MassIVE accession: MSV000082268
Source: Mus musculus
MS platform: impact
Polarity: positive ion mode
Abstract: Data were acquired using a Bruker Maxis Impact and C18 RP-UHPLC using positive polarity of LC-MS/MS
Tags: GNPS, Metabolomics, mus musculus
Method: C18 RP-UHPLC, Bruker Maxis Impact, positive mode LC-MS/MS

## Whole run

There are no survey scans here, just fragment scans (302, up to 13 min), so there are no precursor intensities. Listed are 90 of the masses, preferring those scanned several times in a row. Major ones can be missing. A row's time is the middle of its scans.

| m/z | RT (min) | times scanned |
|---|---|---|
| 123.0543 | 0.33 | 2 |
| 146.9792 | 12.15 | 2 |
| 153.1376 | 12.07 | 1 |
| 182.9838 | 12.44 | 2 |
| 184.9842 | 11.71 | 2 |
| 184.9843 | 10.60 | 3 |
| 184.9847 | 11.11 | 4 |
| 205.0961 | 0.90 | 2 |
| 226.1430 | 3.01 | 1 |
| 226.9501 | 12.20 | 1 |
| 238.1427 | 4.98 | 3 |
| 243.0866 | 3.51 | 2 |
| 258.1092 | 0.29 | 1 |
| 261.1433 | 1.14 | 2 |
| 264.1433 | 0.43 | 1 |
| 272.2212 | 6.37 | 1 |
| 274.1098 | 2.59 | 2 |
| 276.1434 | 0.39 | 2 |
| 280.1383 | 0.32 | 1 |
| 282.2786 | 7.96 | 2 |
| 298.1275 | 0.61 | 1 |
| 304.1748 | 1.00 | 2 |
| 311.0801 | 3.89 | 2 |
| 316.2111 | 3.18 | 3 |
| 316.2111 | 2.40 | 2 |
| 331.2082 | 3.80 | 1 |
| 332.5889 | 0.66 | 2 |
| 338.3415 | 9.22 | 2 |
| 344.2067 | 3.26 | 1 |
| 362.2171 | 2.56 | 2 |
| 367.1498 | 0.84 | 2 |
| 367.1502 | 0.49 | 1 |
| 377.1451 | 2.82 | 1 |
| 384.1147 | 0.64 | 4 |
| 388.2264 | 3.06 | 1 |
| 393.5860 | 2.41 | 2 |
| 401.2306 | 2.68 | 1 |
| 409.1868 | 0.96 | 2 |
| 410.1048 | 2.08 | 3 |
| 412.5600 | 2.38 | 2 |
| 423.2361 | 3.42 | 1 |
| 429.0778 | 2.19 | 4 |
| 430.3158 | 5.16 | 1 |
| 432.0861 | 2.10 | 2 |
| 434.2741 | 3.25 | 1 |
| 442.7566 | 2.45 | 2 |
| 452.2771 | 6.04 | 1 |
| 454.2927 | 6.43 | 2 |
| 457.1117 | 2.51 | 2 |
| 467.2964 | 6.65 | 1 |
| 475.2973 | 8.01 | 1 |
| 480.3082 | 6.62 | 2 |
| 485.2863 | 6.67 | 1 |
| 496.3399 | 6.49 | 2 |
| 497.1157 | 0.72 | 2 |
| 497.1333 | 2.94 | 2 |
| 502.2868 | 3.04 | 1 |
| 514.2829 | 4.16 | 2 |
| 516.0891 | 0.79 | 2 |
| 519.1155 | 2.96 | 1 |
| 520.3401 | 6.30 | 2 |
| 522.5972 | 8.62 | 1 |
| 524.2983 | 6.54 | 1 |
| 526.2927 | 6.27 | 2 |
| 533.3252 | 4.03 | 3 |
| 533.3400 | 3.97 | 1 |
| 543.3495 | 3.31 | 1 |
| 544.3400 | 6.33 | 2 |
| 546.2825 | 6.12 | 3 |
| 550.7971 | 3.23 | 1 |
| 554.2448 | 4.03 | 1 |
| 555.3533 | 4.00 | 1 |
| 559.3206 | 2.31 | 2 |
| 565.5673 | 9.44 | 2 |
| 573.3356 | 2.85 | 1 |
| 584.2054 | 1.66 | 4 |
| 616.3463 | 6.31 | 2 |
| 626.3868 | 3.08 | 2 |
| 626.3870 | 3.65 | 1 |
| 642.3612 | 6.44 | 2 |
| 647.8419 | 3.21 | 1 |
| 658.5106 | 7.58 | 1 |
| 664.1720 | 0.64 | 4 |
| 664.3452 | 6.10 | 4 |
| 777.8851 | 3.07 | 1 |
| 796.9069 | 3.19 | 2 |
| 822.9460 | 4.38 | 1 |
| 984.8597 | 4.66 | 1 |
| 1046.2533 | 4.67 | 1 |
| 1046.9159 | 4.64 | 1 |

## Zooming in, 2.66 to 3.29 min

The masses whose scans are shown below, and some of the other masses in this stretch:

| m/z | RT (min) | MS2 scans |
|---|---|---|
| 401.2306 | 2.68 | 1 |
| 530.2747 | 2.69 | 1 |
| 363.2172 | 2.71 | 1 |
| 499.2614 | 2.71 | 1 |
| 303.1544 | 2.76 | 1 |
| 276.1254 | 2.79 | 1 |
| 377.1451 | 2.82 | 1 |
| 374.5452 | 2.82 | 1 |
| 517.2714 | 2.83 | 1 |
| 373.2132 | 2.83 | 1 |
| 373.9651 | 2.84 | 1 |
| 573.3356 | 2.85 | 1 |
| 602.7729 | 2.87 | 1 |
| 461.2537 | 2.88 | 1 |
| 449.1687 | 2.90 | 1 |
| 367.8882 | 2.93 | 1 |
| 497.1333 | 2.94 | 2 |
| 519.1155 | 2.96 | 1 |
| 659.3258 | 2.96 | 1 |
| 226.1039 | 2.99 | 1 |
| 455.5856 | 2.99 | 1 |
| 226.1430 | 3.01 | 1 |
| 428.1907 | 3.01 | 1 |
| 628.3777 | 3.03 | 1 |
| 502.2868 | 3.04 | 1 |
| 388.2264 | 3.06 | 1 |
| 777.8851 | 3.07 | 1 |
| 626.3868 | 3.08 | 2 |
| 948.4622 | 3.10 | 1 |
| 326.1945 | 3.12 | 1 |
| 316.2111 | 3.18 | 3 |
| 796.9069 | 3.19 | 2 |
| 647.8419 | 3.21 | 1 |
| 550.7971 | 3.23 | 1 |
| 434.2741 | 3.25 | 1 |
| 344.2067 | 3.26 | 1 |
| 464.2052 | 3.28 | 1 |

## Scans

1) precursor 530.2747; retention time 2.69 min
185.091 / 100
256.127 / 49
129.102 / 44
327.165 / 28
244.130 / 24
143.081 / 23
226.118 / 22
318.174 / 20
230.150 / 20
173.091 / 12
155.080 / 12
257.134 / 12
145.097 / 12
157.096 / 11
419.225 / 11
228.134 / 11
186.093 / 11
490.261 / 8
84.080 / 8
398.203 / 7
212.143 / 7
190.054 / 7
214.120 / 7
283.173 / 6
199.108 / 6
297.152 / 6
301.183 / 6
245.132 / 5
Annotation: Fragments with one fitting formula: 129.102 C6H13N2O+, 84.080 C5H10N+.

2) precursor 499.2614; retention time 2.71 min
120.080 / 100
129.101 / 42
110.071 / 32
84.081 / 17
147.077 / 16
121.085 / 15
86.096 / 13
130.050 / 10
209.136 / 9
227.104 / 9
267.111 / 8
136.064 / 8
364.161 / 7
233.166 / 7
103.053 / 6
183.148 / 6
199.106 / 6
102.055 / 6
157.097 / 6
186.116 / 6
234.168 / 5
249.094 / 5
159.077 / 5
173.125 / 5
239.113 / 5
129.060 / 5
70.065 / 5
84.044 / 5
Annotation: Fragments with one fitting formula: 130.050 C5H8NO3+, 120.080 C8H10N+, 103.053 C8H7+, 102.055 C4H8NO2+, 86.096 C5H12N+, 84.081 C5H10N+.

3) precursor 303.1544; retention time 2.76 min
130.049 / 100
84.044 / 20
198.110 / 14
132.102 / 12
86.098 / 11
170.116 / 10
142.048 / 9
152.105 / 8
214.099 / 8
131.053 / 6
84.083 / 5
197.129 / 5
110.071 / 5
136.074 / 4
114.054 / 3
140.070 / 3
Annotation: Likely formula C13H22N2O6 ([M+H]+, ion C13H23N2O6+).
Fragment ions:
84.044 C4H6NO+
130.049 C5H8NO3+
132.102 C6H14NO2+
142.048 C6H8NO3+
152.105 C9H14NO+
170.116 C9H16NO2+
198.110 C10H16NO3+
Candidates for C13H22N2O6 [M+H]+, with the chance of each:
0.07 CC(=O)NC(=O)CCC(NC(CC(C)C)C(=O)O)C(=O)O (in silico)
0.03 CC(=O)NC(CCC(=O)NC(CC(C)C)C(=O)O)C(=O)O (in silico)
0.90 something else

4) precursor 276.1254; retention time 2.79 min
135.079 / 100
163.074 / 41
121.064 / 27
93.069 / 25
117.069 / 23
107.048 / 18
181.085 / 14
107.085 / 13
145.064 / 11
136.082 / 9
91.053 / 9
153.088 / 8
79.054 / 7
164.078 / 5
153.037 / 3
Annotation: Best ion formula, uncertain: C12H22NO4S+.
Fragment ions:
79.054 C6H7+
91.053 C7H7+
93.069 C7H9+
107.048 C7H7O+
107.085 C8H11+
117.069 C9H9+
121.064 C8H9O+
135.079 C9H11O+
145.064 C10H9O+
163.074 C10H11O2+
181.085 C10H13O3+

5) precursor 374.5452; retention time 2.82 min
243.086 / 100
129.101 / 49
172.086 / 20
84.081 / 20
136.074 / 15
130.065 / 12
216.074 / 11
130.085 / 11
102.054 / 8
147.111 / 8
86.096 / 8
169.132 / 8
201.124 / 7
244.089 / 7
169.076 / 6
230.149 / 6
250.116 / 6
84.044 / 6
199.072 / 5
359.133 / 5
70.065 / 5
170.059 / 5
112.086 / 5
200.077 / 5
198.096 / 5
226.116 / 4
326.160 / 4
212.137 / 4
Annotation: Fragments with one fitting formula: 147.111 C6H15N2O2+, 102.054 C4H8NO2+, 86.096 C5H12N+, 84.081 C5H10N+, 84.044 C4H6NO+.

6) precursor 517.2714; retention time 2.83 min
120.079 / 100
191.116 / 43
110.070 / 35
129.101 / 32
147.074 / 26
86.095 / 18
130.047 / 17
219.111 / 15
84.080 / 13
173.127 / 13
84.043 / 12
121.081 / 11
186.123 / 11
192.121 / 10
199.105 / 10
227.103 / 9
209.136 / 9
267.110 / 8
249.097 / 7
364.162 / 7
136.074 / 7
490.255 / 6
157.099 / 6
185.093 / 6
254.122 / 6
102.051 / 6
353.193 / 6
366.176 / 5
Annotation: Fragments with one fitting formula: 120.079 C8H10N+, 110.070 C5H8N3+, 86.095 C5H12N+, 84.080 C5H10N+, 84.043 C4H6NO+.

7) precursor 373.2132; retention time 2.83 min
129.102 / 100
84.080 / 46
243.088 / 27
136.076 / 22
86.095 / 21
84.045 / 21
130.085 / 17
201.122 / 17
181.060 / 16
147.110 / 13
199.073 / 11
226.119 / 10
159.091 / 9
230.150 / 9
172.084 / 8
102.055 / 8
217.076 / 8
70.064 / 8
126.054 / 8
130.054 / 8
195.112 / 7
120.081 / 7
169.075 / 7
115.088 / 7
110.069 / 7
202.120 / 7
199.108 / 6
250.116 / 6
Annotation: Fragments with one fitting formula: 120.081 C8H10N+, 102.055 C4H8NO2+, 86.095 C5H12N+, 84.080 C5H10N+, 84.045 C4H6NO+, 70.064 C4H8N+.

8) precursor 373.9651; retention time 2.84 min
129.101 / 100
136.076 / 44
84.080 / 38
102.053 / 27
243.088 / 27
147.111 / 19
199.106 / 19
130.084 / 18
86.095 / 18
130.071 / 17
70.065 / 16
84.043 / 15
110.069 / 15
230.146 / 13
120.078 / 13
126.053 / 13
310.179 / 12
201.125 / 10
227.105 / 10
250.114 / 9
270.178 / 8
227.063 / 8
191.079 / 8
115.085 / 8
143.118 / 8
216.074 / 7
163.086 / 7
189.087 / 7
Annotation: Fragments with one fitting formula: 143.118 C7H15N2O+, 136.076 C8H10NO+, 115.085 C5H11N2O+, 102.053 C4H8NO2+, 86.095 C5H12N+, 84.080 C5H10N+, 84.043 C4H6NO+, 70.065 C4H8N+.

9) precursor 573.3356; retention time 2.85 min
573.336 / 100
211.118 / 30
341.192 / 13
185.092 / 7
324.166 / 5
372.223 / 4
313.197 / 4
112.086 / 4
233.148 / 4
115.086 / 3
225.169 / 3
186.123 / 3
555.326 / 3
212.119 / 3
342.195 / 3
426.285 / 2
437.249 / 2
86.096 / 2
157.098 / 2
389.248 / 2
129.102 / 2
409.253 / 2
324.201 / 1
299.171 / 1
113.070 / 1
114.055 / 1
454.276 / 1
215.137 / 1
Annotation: Likely formula C24H44N8O8 ([M+H]+, ion C24H45N8O8+).
Fragment ions:
86.096 C5H12N+
112.086 C5H10N3+
113.070 C5H9N2O+
115.086 C5H11N2O+
129.102 C6H13N2O+
185.092 C8H13N2O3+
186.123 C8H16N3O2+
225.169 C11H21N4O+
437.249 C20H33N6O5+
573.336 precursor

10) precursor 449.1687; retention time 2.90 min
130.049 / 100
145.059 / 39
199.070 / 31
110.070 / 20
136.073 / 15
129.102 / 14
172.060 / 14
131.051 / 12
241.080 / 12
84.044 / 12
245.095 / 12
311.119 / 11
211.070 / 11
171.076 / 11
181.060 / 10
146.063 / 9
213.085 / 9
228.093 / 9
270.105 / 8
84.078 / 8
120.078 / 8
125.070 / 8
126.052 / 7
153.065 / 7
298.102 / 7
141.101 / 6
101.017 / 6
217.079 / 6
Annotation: Fragments with one fitting formula: 145.059 C5H9N2O3+, 130.049 C5H8NO3+, 129.102 C6H13N2O+, 84.044 C4H6NO+.

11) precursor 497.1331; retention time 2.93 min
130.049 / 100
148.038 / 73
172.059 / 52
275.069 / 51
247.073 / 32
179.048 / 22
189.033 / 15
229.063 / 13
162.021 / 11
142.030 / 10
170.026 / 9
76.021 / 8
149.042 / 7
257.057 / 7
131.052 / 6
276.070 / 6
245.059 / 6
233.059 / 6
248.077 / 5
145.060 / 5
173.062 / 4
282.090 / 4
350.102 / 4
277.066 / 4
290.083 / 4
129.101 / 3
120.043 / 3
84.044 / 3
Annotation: Likely formula C20H24N4O9S ([M+H]+, ion C20H25N4O9S+). Class: Carboxylic acids and derivatives.
Fragment ions:
76.021 C2H6NS+
130.049 C5H8NO3+
142.030 C6H8NOS+
145.060 C5H9N2O3+
148.038 C8H6NO2+
162.021 C5H8NO3S+
170.026 C7H8NO2S+
172.059 C7H10NO4+
350.102 C17H20NO5S+
Candidates for C20H24N4O9S [M+H]+, with the chance of each:
0.10 CC(=O)NC(CCC(=O)NC(CSC(=O)c1ccccc1NC=O)C(=O)NCC(=O)O)C(=O)O (in silico)
0.90 something else

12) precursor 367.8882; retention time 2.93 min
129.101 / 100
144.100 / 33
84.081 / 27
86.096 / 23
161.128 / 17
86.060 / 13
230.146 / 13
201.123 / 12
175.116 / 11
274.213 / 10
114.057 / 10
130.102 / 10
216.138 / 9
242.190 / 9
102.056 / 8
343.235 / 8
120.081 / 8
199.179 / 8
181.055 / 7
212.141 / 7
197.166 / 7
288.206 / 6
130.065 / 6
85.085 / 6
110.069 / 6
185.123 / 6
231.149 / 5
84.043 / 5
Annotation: Fragments with one fitting formula: 130.065 C9H8N+, 86.096 C5H12N+, 86.060 C4H8NO+, 84.081 C5H10N+.

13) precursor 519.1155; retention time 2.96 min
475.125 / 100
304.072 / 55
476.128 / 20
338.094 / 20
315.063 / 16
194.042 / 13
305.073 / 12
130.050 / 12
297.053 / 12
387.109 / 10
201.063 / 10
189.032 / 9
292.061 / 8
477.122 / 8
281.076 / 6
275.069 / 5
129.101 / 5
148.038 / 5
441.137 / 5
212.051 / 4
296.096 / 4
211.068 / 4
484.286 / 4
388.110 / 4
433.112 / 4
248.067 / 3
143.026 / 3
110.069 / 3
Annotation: Comes out with scan 11, and together they fit one molecule, C20H24N4O9S, as [M+H]+ there and [M+Na]+ here. That would make the ion C20H24N4NaO9S+.
Fragment ions:
129.101 C6H13N2O+
130.050 C5H8NO3+
148.038 C8H6NO2+
194.042 C7H9NNaO4+
441.137 C19H22N4NaO7+ (loss of CH2O2S)
475.125 C19H24N4NaO7S+ (loss of CO2)

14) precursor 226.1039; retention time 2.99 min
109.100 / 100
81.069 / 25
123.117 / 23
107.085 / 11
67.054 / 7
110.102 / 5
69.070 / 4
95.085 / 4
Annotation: Best ion formula, uncertain: C9H17NNaO4+. This ion alone may not settle the call.
Fragment ions:
67.054 C5H7+
69.070 C5H9+
81.069 C6H9+
95.085 C7H11+
107.085 C8H11+
109.100 C8H13+
123.117 C9H15+

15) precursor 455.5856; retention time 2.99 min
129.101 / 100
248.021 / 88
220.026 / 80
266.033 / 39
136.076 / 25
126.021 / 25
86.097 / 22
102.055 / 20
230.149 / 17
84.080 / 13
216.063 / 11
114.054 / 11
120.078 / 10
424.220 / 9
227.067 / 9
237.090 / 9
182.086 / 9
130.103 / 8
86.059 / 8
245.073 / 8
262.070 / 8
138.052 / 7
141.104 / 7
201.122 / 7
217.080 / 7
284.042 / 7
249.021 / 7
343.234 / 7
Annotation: Fragments with one fitting formula: 136.076 C8H10NO+, 114.054 C5H8NO2+, 102.055 C4H8NO2+, 86.059 C4H8NO+, 84.080 C5H10N+.

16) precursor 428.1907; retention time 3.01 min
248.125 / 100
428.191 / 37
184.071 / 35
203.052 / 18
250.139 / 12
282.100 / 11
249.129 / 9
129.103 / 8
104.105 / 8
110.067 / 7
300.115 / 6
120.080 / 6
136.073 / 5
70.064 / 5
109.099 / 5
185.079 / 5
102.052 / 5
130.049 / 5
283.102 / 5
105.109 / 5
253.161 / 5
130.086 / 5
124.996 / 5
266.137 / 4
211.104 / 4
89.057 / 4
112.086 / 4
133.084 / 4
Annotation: Losses from the precursor: C6H12O6 to 248.125. Fragments with one fitting formula: 120.080 C8H10N+, 104.105 C5H14NO+, 70.064 C4H8N+.

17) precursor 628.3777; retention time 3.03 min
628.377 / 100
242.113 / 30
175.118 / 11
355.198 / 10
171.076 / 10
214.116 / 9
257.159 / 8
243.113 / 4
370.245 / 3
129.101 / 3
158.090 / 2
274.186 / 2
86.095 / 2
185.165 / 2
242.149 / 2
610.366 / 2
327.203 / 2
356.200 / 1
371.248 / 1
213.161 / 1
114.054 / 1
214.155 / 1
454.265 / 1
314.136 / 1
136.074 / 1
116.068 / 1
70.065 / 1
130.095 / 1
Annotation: Likely formula C27H49N9O8 ([M+H]+, ion C27H50N9O8+).
Fragment ions:
86.095 C5H12N+
129.101 C6H13N2O+
171.076 C7H11N2O3+
175.118 C6H15N4O2+
213.161 C16H21+
214.116 C9H16N3O3+
242.149 C11H20N3O3+
243.113 C14H15N2O2+
257.159 C11H21N4O3+
274.186 C11H24N5O3+
355.198 C18H29NO6+•
610.366 C27H48N9O7+ (loss of H2O)
628.377 precursor

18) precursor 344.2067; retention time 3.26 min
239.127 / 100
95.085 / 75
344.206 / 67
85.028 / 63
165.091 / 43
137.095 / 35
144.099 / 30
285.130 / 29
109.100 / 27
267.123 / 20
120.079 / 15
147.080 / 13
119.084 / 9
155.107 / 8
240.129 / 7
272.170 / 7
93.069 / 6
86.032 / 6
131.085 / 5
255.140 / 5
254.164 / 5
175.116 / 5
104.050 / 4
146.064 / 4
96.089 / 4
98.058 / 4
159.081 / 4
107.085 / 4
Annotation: Probably CAR 10:2;O2, C17H29NO6, as [M+H]+.
Fragment ions:
85.028 C4H5O2+
93.069 C7H9+
95.085 C7H11+
98.058 C5H8NO+
107.085 C8H11+
109.100 C8H13+
120.079 C8H10N+
131.085 C10H11+
137.095 C9H13O+
147.080 C10H11O+
165.091 C10H13O2+
239.127 C13H19O4+
285.130 C14H21O6+ (loss of C3H9N)
344.206 precursor

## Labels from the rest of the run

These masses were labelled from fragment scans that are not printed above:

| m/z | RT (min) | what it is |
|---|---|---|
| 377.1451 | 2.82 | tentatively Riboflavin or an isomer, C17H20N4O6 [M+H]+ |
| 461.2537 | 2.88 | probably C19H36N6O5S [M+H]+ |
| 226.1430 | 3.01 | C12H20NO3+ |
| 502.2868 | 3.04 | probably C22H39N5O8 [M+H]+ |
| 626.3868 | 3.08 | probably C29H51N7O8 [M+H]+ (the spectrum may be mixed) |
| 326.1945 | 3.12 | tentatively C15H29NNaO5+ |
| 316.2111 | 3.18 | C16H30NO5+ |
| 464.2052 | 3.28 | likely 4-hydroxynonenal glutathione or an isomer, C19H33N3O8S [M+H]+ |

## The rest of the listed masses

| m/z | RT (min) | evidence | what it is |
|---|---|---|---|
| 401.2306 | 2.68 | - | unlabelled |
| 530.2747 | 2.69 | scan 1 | unlabelled |
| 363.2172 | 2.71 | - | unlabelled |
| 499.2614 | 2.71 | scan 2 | unlabelled |
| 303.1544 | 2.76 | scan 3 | probably C13H22N2O6 [M+H]+ |
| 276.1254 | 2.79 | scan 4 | tentatively C12H22NO4S+ |
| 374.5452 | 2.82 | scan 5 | unlabelled |
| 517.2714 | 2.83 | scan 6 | unlabelled |
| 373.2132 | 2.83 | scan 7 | unlabelled |
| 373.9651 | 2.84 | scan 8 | unlabelled |
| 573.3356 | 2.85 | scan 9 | probably C24H44N8O8 [M+H]+ |
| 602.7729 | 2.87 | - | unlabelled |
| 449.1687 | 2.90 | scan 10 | unlabelled |
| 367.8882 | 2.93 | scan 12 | unlabelled |
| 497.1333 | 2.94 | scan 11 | probably C20H24N4O9S [M+H]+ |
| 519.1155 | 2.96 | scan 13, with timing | probably [M+Na]+ of the molecule that gives 497.1333 (C20H24N4O9S) |
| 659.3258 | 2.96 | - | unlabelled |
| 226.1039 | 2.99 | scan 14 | tentatively C9H17NNaO4+ |
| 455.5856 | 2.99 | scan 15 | unlabelled |
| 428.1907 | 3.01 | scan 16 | unlabelled |
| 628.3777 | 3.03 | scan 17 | probably C27H49N9O8 [M+H]+ |
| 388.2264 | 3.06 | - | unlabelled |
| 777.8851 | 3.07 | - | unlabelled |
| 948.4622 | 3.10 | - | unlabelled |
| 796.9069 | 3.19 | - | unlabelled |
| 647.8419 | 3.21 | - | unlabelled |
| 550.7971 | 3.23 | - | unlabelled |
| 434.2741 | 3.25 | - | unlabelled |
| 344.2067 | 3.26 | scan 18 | likely CAR 10:2;O2, C17H29NO6 [M+H]+ |

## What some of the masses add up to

- At 2.94 min, 2 masses probably come from one molecule, C20H24N4O9S: 497.1333 [M+H]+ and 519.1155 [M+Na]+.